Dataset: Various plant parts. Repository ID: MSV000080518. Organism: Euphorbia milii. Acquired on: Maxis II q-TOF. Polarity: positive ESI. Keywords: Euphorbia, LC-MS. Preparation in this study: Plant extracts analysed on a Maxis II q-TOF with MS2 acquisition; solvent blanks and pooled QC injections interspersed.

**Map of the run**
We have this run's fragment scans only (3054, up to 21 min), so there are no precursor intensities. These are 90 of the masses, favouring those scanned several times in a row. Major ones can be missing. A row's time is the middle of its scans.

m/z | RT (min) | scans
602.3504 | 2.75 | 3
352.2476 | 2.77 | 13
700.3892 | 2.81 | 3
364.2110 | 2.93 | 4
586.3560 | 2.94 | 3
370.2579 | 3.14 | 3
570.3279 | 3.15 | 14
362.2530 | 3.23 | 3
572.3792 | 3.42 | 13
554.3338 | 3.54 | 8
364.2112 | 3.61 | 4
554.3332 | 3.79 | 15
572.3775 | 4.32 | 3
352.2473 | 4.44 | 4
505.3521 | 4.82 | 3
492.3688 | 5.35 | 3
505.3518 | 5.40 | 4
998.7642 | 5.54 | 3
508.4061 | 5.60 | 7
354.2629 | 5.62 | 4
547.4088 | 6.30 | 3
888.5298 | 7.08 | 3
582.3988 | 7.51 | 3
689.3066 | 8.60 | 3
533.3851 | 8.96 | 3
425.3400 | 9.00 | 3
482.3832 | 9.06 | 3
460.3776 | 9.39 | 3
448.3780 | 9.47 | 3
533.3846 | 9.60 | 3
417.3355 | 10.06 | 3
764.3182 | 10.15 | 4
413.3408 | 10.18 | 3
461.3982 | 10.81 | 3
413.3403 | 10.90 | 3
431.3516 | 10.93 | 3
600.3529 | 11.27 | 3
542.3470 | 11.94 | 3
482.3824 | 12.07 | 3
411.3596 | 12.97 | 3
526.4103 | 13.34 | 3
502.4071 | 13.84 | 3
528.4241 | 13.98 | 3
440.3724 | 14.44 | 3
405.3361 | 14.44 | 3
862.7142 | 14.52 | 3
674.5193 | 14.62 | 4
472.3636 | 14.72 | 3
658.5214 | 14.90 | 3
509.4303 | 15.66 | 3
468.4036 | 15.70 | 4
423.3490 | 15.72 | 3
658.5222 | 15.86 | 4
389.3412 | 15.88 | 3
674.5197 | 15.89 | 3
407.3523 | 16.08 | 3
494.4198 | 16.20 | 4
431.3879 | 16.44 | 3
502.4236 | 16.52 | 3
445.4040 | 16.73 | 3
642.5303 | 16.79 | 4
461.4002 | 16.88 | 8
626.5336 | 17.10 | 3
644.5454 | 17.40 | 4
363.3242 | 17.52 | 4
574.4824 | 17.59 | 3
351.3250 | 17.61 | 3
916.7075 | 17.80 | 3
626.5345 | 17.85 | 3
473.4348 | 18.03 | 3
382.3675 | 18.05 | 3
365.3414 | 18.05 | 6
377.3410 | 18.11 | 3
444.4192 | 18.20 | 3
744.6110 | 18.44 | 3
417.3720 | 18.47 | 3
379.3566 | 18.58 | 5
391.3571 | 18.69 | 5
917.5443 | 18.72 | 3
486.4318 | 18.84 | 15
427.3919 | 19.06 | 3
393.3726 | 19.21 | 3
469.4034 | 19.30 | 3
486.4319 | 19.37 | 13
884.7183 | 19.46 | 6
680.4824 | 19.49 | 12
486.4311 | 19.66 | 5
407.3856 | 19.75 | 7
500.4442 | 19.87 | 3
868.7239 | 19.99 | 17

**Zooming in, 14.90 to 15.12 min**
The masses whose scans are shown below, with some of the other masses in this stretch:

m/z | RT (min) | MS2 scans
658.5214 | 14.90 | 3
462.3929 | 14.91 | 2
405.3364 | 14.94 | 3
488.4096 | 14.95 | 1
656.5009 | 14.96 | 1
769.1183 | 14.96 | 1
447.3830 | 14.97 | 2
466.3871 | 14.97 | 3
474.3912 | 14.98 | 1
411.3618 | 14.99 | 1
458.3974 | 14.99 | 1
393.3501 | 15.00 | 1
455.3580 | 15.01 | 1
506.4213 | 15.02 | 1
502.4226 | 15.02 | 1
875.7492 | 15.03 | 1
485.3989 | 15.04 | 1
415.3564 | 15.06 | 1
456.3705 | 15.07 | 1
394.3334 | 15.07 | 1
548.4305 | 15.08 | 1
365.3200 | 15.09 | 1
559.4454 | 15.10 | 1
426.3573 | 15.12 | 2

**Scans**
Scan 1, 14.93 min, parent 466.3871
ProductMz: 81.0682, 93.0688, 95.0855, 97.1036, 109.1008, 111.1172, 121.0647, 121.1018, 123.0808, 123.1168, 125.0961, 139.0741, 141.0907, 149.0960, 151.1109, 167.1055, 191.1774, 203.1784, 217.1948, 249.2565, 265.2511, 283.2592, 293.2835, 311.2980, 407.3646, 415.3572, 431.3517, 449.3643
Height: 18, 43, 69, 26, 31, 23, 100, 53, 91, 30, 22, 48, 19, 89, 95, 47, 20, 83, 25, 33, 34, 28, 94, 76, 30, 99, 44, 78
Ion formula probably C28H52NO4+.
Peak formulas, by exact mass:
  449.3643 = C28H49O4+ (NH3 lost)
  431.3517 = C28H47O3+ (H2O + NH3 lost)
  293.2835 = C20H37O+ (C8H15NO3 lost)
  283.2592 = C18H35O2+ (C10H17NO2 lost)
  265.2511 = C18H33O+
  249.2565 = C18H33+
  217.1948 = C16H25+
  203.1784 = C15H23+
  191.1774 = C14H23+
  167.1055 = C10H15O2+
  151.1109 = C10H15O+
  149.0960 = C10H13O+
  141.0907 = C8H13O2+
  139.0741 = C8H11O2+
  125.0961 = C8H13O+
  123.1168 = C9H15+
  123.0808 = C8H11O+
  121.0647 = C8H9O+
  111.1172 = C8H15+
  109.1008 = C8H13+
  95.0855 = C7H11+
  93.0688 = C7H9+
  81.0682 = C6H9+

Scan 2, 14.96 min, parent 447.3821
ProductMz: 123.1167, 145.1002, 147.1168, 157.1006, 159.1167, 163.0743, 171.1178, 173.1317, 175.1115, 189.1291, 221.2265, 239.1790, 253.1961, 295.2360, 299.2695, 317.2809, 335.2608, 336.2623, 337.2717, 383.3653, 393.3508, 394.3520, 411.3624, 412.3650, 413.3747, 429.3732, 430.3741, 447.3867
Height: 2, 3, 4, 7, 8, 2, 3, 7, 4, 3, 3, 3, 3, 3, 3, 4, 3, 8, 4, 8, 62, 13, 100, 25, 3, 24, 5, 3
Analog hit: cholestan-6-oxo-3,5-diol (LMST01010126) | CC(C)CCCC(C)C1CCC2C3CC(=O)C4(O)CC(O)CCC4(C)C3CCC12C | [M+H]+ | delta +28.0313 | +C2H4. Ion C29H51O3+, neutral C29H50O3. Treat the relationship as a lead only.
Peak formulas, by exact mass:
  447.3867 = precursor
  429.3732 = C29H49O2+ (H2O lost)
  411.3624 = C29H47O+ (2 H2O lost)
  393.3508 = C29H45+ (3 H2O lost)
  383.3653 = C28H47+ (CH2O2 + H2O lost)
  239.1790 = C18H23+
  221.2265 = C16H29+
  189.1291 = C13H17O+
  175.1115 = C12H15O+
  173.1317 = C13H17+
  171.1178 = C13H15+
  159.1167 = C12H15+
  157.1006 = C12H13+
  147.1168 = C11H15+
  145.1002 = C11H13+
  123.1167 = C9H15+

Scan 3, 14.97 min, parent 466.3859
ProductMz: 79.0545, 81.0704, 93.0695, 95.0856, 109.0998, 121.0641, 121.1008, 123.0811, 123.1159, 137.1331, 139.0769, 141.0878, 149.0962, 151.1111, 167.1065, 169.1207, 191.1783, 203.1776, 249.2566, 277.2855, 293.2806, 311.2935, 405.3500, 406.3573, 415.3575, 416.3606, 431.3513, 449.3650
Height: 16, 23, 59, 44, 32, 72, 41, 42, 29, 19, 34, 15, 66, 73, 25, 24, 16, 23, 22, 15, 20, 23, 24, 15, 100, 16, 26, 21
Likely formula C28H48O4 ([M+NH4]+, ion C28H52NO4+).
Peak formulas, by exact mass:
  449.3650 = C28H49O4+ (NH3 lost)
  431.3513 = C28H47O3+ (H2O + NH3 lost)
  311.2935 = C20H39O2+ (C8H13NO2 lost)
  293.2806 = C20H37O+ (C8H15NO3 lost)
  277.2855 = C20H37+ (C8H15NO4 lost)
  249.2566 = C18H33+
  203.1776 = C15H23+
  191.1783 = C14H23+
  169.1207 = C10H17O2+
  167.1065 = C10H15O2+
  151.1111 = C10H15O+
  149.0962 = C10H13O+
  139.0769 = C8H11O2+
  137.1331 = C10H17+
  123.1159 = C9H15+
  123.0811 = C8H11O+
  121.0641 = C8H9O+
  109.0998 = C8H13+
  95.0856 = C7H11+
  93.0695 = C7H9+
  81.0704 = C6H9+
  79.0545 = C6H7+

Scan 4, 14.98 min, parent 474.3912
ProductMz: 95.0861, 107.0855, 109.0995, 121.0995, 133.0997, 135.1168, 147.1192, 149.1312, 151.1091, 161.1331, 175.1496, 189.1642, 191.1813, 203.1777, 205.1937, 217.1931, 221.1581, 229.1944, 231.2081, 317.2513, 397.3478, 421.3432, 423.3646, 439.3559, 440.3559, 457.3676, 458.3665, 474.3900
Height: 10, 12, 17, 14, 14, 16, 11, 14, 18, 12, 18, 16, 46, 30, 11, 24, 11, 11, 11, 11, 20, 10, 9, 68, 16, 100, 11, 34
Likely formula C30H48O3 ([M+NH4]+, ion C30H52NO3+).
Peak formulas, by exact mass:
  474.3900 = precursor
  458.3665 = C29H48NO3+ (CH4 lost)
  457.3676 = C30H49O3+ (NH3 lost)
  440.3559 = C29H46NO2+
  439.3559 = C30H47O2+ (H2O + NH3 lost)
  421.3432 = C30H45O+ (2 H2O + NH3 lost)
  397.3478 = C28H45O+ (C2H7NO2 lost)
  231.2081 = C17H27+
  229.1944 = C17H25+
  217.1931 = C16H25+
  205.1937 = C15H25+
  203.1777 = C15H23+
  191.1813 = C14H23+
  189.1642 = C14H21+
  175.1496 = C13H19+
  135.1168 = C10H15+
  109.0995 = C8H13+
  107.0855 = C8H11+
  95.0861 = C7H11+

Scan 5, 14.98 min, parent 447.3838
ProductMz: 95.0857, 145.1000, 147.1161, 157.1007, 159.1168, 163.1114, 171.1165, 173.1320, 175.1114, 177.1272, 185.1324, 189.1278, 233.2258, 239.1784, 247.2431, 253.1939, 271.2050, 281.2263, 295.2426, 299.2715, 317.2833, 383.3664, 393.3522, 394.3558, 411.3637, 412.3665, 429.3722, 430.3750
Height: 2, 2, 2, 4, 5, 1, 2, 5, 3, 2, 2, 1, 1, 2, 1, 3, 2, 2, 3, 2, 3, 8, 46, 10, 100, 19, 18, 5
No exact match. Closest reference: cholestan-6-oxo-3,5-diol (LMST01010126), CC(C)CCCC(C)C1CCC2C3CC(=O)C4(O)CC(O)CCC4(C)C3CCC12C ([M+H]+ 419.3520), shifted by +28.0313 (+C2H4). So [M+H]+ of C29H50O3. The link is tentative.
Peak formulas, by exact mass:
  429.3722 = C29H49O2+ (H2O lost)
  411.3637 = C29H47O+ (2 H2O lost)
  393.3522 = C29H45+ (3 H2O lost)
  383.3664 = C28H47+ (CH2O2 + H2O lost)
  247.2431 = C18H31+
  239.1784 = C18H23+
  233.2258 = C17H29+
  189.1278 = C13H17O+
  185.1324 = C14H17+
  177.1272 = C12H17O+
  175.1114 = C12H15O+
  173.1320 = C13H17+
  171.1165 = C13H15+
  163.1114 = C11H15O+
  159.1168 = C12H15+
  157.1007 = C12H13+
  147.1161 = C11H15+
  145.1000 = C11H13+
  95.0857 = C7H11+

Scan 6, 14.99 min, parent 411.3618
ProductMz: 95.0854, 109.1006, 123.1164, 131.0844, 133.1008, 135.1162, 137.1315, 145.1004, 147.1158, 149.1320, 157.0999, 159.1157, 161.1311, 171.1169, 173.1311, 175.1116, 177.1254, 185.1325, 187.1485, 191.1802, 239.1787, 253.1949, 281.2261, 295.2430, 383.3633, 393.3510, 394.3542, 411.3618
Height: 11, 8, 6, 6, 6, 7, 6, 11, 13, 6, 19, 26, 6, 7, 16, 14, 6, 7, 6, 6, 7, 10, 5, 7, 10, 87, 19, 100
Comes out with scan 2, and the two masses fit one molecule, C29H50O3, as [M+H]+ there and [M+H-2H2O]+ here. So this ion is probably C29H47O+.
Peak formulas, by exact mass:
  411.3618 = precursor
  393.3510 = C29H45+ (H2O lost)
  383.3633 = C28H47+ (CO lost)
  295.2430 = C22H31+ (C7H16O lost)
  281.2261 = C21H29+ (C8H18O lost)
  253.1949 = C19H25+ (C10H22O lost)
  239.1787 = C18H23+ (C11H24O lost)
  191.1802 = C14H23+
  187.1485 = C14H19+
  185.1325 = C14H17+
  177.1254 = C12H17O+
  175.1116 = C12H15O+
  173.1311 = C13H17+
  171.1169 = C13H15+
  159.1157 = C12H15+
  157.0999 = C12H13+
  147.1158 = C11H15+
  145.1004 = C11H13+
  137.1315 = C10H17+
  135.1162 = C10H15+
  131.0844 = C10H11+
  123.1164 = C9H15+
  109.1006 = C8H13+
  95.0854 = C7H11+

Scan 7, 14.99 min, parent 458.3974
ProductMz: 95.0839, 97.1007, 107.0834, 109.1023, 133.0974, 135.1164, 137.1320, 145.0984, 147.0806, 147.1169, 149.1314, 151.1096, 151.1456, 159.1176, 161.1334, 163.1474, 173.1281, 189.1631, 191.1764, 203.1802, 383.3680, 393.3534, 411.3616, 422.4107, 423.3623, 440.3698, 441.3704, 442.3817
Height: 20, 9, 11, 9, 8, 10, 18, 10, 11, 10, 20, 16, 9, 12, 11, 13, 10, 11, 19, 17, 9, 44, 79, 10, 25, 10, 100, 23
Ion formula probably C30H52NO2+.
Peak formulas, by exact mass:
  441.3704 = C30H49O2+ (NH3 lost)
  423.3623 = C30H47O+ (H2O + NH3 lost)
  411.3616 = C29H47O+ (CH5NO lost)
  393.3534 = C29H45+
  383.3680 = C28H47+ (C2H5NO2 lost)
  203.1802 = C15H23+
  189.1631 = C14H21+
  163.1474 = C12H19+
  159.1176 = C12H15+
  151.1096 = C10H15O+
  147.1169 = C11H15+
  147.0806 = C10H11O+
  137.1320 = C10H17+
  135.1164 = C10H15+
  109.1023 = C8H13+
  97.1007 = C7H13+
  95.0839 = C7H11+

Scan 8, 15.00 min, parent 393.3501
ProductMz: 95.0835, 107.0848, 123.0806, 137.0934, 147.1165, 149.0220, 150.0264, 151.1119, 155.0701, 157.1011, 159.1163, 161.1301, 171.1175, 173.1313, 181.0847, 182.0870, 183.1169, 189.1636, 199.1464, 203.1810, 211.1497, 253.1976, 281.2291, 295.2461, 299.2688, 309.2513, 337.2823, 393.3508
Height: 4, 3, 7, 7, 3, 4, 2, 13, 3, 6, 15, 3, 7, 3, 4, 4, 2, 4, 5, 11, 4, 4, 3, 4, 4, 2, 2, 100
Ion formula probably C29H45+. A better scan would help confirm this.
Peak formulas, by exact mass:
  393.3508 = precursor
  281.2291 = C21H29+ (C8H16 lost)
  211.1497 = C16H19+ (C13H26 lost)
  203.1810 = C15H23+ (C14H22 lost)
  199.1464 = C15H19+ (C14H26 lost)
  189.1636 = C14H21+
  183.1169 = C14H15+
  173.1313 = C13H17+
  171.1175 = C13H15+
  159.1163 = C12H15+
  157.1011 = C12H13+
  147.1165 = C11H15+
  107.0848 = C8H11+
  95.0835 = C7H11+

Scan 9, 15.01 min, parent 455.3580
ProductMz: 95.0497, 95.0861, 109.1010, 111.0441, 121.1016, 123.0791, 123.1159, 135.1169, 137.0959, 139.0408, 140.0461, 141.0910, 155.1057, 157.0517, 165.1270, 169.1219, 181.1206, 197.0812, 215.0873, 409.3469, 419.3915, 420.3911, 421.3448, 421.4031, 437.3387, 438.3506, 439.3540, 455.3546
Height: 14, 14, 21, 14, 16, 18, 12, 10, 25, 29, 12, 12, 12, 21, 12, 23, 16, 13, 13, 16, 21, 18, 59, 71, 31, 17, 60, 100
Low-mass fragments fit 95.0861 C7H11+.

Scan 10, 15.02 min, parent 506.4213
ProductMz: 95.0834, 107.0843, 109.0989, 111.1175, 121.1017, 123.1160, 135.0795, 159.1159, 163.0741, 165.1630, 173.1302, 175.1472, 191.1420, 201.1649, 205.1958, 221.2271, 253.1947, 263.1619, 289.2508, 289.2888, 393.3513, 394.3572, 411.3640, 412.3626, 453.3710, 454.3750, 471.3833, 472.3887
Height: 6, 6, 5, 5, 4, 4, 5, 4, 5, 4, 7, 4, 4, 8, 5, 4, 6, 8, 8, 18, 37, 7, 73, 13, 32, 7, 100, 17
Ion formula probably C31H56NO4+.
Peak formulas, by exact mass:
  471.3833 = C31H51O3+ (H2O + NH3 lost)
  453.3710 = C31H49O2+ (2 H2O + NH3 lost)
  411.3640 = C29H47O+
  393.3513 = C29H45+
  289.2888 = C21H37+
  289.2508 = C20H33O+
  263.1619 = C16H23O3+
  253.1947 = C19H25+
  221.2271 = C16H29+
  205.1958 = C15H25+
  201.1649 = C15H21+
  175.1472 = C13H19+
  173.1302 = C13H17+
  163.0741 = C10H11O2+
  135.0795 = C9H11O+
  111.1175 = C8H15+
  107.0843 = C8H11+

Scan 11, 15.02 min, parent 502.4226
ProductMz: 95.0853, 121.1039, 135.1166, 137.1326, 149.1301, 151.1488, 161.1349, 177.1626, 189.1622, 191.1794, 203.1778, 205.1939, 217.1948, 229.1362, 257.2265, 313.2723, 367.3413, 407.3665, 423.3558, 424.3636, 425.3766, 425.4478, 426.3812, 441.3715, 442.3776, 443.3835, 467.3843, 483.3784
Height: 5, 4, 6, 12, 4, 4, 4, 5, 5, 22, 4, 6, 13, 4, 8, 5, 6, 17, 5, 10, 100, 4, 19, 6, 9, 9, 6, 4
Likely formula C32H52O3 ([M+NH4]+, ion C32H56NO3+). Likely class: Prenol lipids.
Peak formulas, by exact mass:
  467.3843 = C32H51O2+ (H2O + NH3 lost)
  443.3835 = C30H51O2+ (C2H5NO lost)
  441.3715 = C30H49O2+ (C2H7NO lost)
  425.3766 = C30H49O+ (C2H7NO2 lost)
  407.3665 = C30H47+
  313.2723 = C19H37O3+ (C13H19N lost)
  257.2265 = C19H29+
  217.1948 = C16H25+
  205.1939 = C15H25+
  203.1778 = C15H23+
  191.1794 = C14H23+
  189.1622 = C14H21+
  177.1626 = C13H21+
  137.1326 = C10H17+
  135.1166 = C10H15+
  95.0853 = C7H11+

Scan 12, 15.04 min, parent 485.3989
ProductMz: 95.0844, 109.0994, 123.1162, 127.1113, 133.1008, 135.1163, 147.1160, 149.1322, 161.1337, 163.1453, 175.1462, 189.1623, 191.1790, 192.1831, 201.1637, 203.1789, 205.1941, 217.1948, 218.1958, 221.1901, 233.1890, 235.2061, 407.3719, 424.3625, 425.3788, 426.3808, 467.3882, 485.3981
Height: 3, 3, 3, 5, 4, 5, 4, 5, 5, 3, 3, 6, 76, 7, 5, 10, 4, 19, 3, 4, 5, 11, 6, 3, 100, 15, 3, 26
Appears at about the same time as scan 11, and the two masses fit one molecule, C32H52O3, as [M+NH4]+ there and [M+H]+ here. The ion is then C32H53O3+.
Peak formulas, by exact mass:
  485.3981 = precursor
  425.3788 = C30H49O+ (C2H4O2 lost)
  235.2061 = C16H27O+
  233.1890 = C16H25O+
  221.1901 = C15H25O+
  217.1948 = C16H25+
  205.1941 = C15H25+
  203.1789 = C15H23+
  201.1637 = C15H21+
  191.1790 = C14H23+
  189.1623 = C14H21+
  135.1163 = C10H15+
  127.1113 = C8H15O+

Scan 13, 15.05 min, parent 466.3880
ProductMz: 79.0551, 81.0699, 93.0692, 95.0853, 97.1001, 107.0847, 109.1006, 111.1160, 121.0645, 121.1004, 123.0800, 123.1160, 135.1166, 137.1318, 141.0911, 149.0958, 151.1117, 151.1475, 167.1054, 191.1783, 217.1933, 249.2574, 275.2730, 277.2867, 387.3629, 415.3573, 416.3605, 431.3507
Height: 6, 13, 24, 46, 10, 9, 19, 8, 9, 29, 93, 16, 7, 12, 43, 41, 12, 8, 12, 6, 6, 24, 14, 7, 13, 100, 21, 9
Likely formula C28H48O4 ([M+NH4]+, ion C28H52NO4+).
Peak formulas, by exact mass:
  431.3507 = C28H47O3+ (H2O + NH3 lost)
  387.3629 = C27H47O+ (CH5NO3 lost)
  277.2867 = C20H37+ (C8H15NO4 lost)
  275.2730 = C20H35+ (C8H17NO4 lost)
  249.2574 = C18H33+
  217.1933 = C16H25+
  191.1783 = C14H23+
  167.1054 = C10H15O2+
  151.1475 = C11H19+
  151.1117 = C10H15O+
  149.0958 = C10H13O+
  141.0911 = C8H13O2+
  137.1318 = C10H17+
  135.1166 = C10H15+
  123.1160 = C9H15+
  123.0800 = C8H11O+
  121.0645 = C8H9O+
  111.1160 = C8H15+
  109.1006 = C8H13+
  107.0847 = C8H11+
  97.1001 = C7H13+
  95.0853 = C7H11+
  93.0692 = C7H9+
  81.0699 = C6H9+
  79.0551 = C6H7+

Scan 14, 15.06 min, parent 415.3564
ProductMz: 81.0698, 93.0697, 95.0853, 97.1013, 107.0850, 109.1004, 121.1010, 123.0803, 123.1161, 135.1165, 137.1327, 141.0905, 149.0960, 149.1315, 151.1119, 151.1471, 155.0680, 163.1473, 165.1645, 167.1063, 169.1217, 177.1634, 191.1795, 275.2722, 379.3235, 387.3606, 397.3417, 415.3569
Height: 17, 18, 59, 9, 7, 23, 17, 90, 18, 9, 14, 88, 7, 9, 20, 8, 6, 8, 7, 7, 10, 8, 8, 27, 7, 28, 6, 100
Ion formula probably C28H47O2+. Possibly formed in the source.
Peak formulas, by exact mass:
  415.3569 = precursor
  397.3417 = C28H45O+ (H2O lost)
  387.3606 = C27H47O+ (CO lost)
  275.2722 = C20H35+ (C8H12O2 lost)
  191.1795 = C14H23+
  177.1634 = C13H21+
  169.1217 = C10H17O2+
  167.1063 = C10H15O2+
  165.1645 = C12H21+
  163.1473 = C12H19+
  151.1471 = C11H19+
  151.1119 = C10H15O+
  149.0960 = C10H13O+
  141.0905 = C8H13O2+
  137.1327 = C10H17+
  135.1165 = C10H15+
  123.1161 = C9H15+
  123.0803 = C8H11O+
  109.1004 = C8H13+
  107.0850 = C8H11+
  97.1013 = C7H13+
  95.0853 = C7H11+
  93.0697 = C7H9+
  81.0698 = C6H9+

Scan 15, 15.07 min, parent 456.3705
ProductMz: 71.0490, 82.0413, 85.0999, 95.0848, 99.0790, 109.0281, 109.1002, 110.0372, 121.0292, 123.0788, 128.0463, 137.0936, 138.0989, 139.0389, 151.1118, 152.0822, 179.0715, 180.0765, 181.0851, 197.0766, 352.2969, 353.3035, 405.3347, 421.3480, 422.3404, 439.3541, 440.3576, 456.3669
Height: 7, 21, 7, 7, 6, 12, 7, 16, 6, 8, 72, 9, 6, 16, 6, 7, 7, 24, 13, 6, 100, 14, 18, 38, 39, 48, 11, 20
Low-mass fragments fit 85.0999 C6H13+.

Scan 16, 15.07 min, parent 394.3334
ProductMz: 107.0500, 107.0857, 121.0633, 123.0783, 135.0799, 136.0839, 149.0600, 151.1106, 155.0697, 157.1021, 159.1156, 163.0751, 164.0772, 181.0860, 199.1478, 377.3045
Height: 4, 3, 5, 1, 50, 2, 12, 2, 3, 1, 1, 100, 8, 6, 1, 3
Ion formula probably C24H44NO3+.
Peak formulas, by exact mass:
  181.0860 = C10H13O3+
  163.0751 = C10H11O2+
  149.0600 = C9H9O2+
  135.0799 = C9H11O+
  121.0633 = C8H9O+
  107.0500 = C7H7O+

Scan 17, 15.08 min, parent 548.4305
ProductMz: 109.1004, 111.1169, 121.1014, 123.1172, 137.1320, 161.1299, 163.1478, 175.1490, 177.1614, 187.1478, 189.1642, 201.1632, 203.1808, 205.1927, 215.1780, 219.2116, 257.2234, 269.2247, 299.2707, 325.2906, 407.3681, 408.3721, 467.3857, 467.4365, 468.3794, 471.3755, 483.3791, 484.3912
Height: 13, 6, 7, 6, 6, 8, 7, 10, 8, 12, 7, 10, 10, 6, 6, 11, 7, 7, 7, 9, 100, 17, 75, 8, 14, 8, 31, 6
Ion formula probably C33H58NO5+.
Peak formulas, by exact mass:
  483.3791 = C32H51O3+
  468.3794 = C31H50NO2+
  467.3857 = C32H51O2+
  407.3681 = C30H47+
  325.2906 = C24H37+
  299.2707 = C22H35+
  269.2247 = C20H29+
  257.2234 = C19H29+
  219.2116 = C16H27+
  215.1780 = C16H23+
  205.1927 = C15H25+
  203.1808 = C15H23+
  201.1632 = C15H21+
  189.1642 = C14H21+
  187.1478 = C14H19+
  177.1614 = C13H21+
  175.1490 = C13H19+
  163.1478 = C12H19+
  137.1320 = C10H17+
  123.1172 = C9H15+
  111.1169 = C8H15+
  109.1004 = C8H13+

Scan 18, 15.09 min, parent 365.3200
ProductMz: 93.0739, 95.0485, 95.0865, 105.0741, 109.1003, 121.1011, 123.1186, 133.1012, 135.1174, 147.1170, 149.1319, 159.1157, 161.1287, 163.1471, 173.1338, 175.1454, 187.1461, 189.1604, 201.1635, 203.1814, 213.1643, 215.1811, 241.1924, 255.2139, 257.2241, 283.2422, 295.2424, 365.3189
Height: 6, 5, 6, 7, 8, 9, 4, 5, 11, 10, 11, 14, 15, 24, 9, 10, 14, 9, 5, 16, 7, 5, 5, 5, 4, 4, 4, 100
Ion formula probably C27H41+.
Peak formulas, by exact mass:
  365.3189 = precursor
  295.2424 = C22H31+ (C5H10 lost)
  283.2422 = C21H31+ (C6H10 lost)
  257.2241 = C19H29+ (C8H12 lost)
  241.1924 = C18H25+ (C9H16 lost)
  215.1811 = C16H23+ (C11H18 lost)
  213.1643 = C16H21+ (C11H20 lost)
  203.1814 = C15H23+ (C12H18 lost)
  201.1635 = C15H21+ (C12H20 lost)
  187.1461 = C14H19+ (C13H22 lost)
  173.1338 = C13H17+ (C14H24 lost)
  163.1471 = C12H19+
  159.1157 = C12H15+
  147.1170 = C11H15+
  135.1174 = C10H15+
  109.1003 = C8H13+
  95.0865 = C7H11+

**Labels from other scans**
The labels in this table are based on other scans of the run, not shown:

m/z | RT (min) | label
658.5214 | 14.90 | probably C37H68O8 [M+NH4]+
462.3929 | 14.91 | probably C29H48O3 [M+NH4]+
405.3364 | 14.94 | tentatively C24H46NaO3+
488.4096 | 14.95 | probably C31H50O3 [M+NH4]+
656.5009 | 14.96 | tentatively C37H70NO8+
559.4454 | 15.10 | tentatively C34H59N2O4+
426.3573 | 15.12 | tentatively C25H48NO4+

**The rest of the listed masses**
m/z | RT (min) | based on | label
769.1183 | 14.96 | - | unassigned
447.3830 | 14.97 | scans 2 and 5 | probably C29H50O3 [M+H]+
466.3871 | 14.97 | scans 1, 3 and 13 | probably C28H48O4 [M+NH4]+
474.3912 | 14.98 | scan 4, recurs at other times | probably C30H48O3 [M+NH4]+ (perhaps background, or a peak's tail)
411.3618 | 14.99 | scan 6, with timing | probably [M+H-2H2O]+ of the molecule that gives 447.3830 (C29H50O3)
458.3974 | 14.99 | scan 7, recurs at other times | tentatively C30H52NO2+ (perhaps background, or a peak's tail)
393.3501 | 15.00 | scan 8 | tentatively C29H45+
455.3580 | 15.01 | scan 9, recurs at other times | unassigned (perhaps background, or a peak's tail)
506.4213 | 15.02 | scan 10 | tentatively C31H56NO4+
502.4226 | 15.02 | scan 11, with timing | probably [M+NH4]+ of the molecule that gives 485.3989 (C32H52O3)
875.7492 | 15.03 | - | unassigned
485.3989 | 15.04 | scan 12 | probably C32H52O3 [M+H]+
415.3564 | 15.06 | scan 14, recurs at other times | tentatively C28H47O2+ (perhaps background, or a peak's tail)
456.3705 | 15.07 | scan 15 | unassigned
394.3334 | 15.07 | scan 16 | tentatively C24H44NO3+
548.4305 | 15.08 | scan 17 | tentatively C33H58NO5+
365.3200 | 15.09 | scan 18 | tentatively C27H41+

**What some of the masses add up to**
- At 14.97 min, 2 masses probably come from one molecule, C29H50O3: 447.3830 [M+H]+ and 411.3618 [M+H-2H2O]+.
- At 15.04 min, 2 masses probably come from one molecule, C32H52O3: 485.3989 [M+H]+ and 502.4226 [M+NH4]+.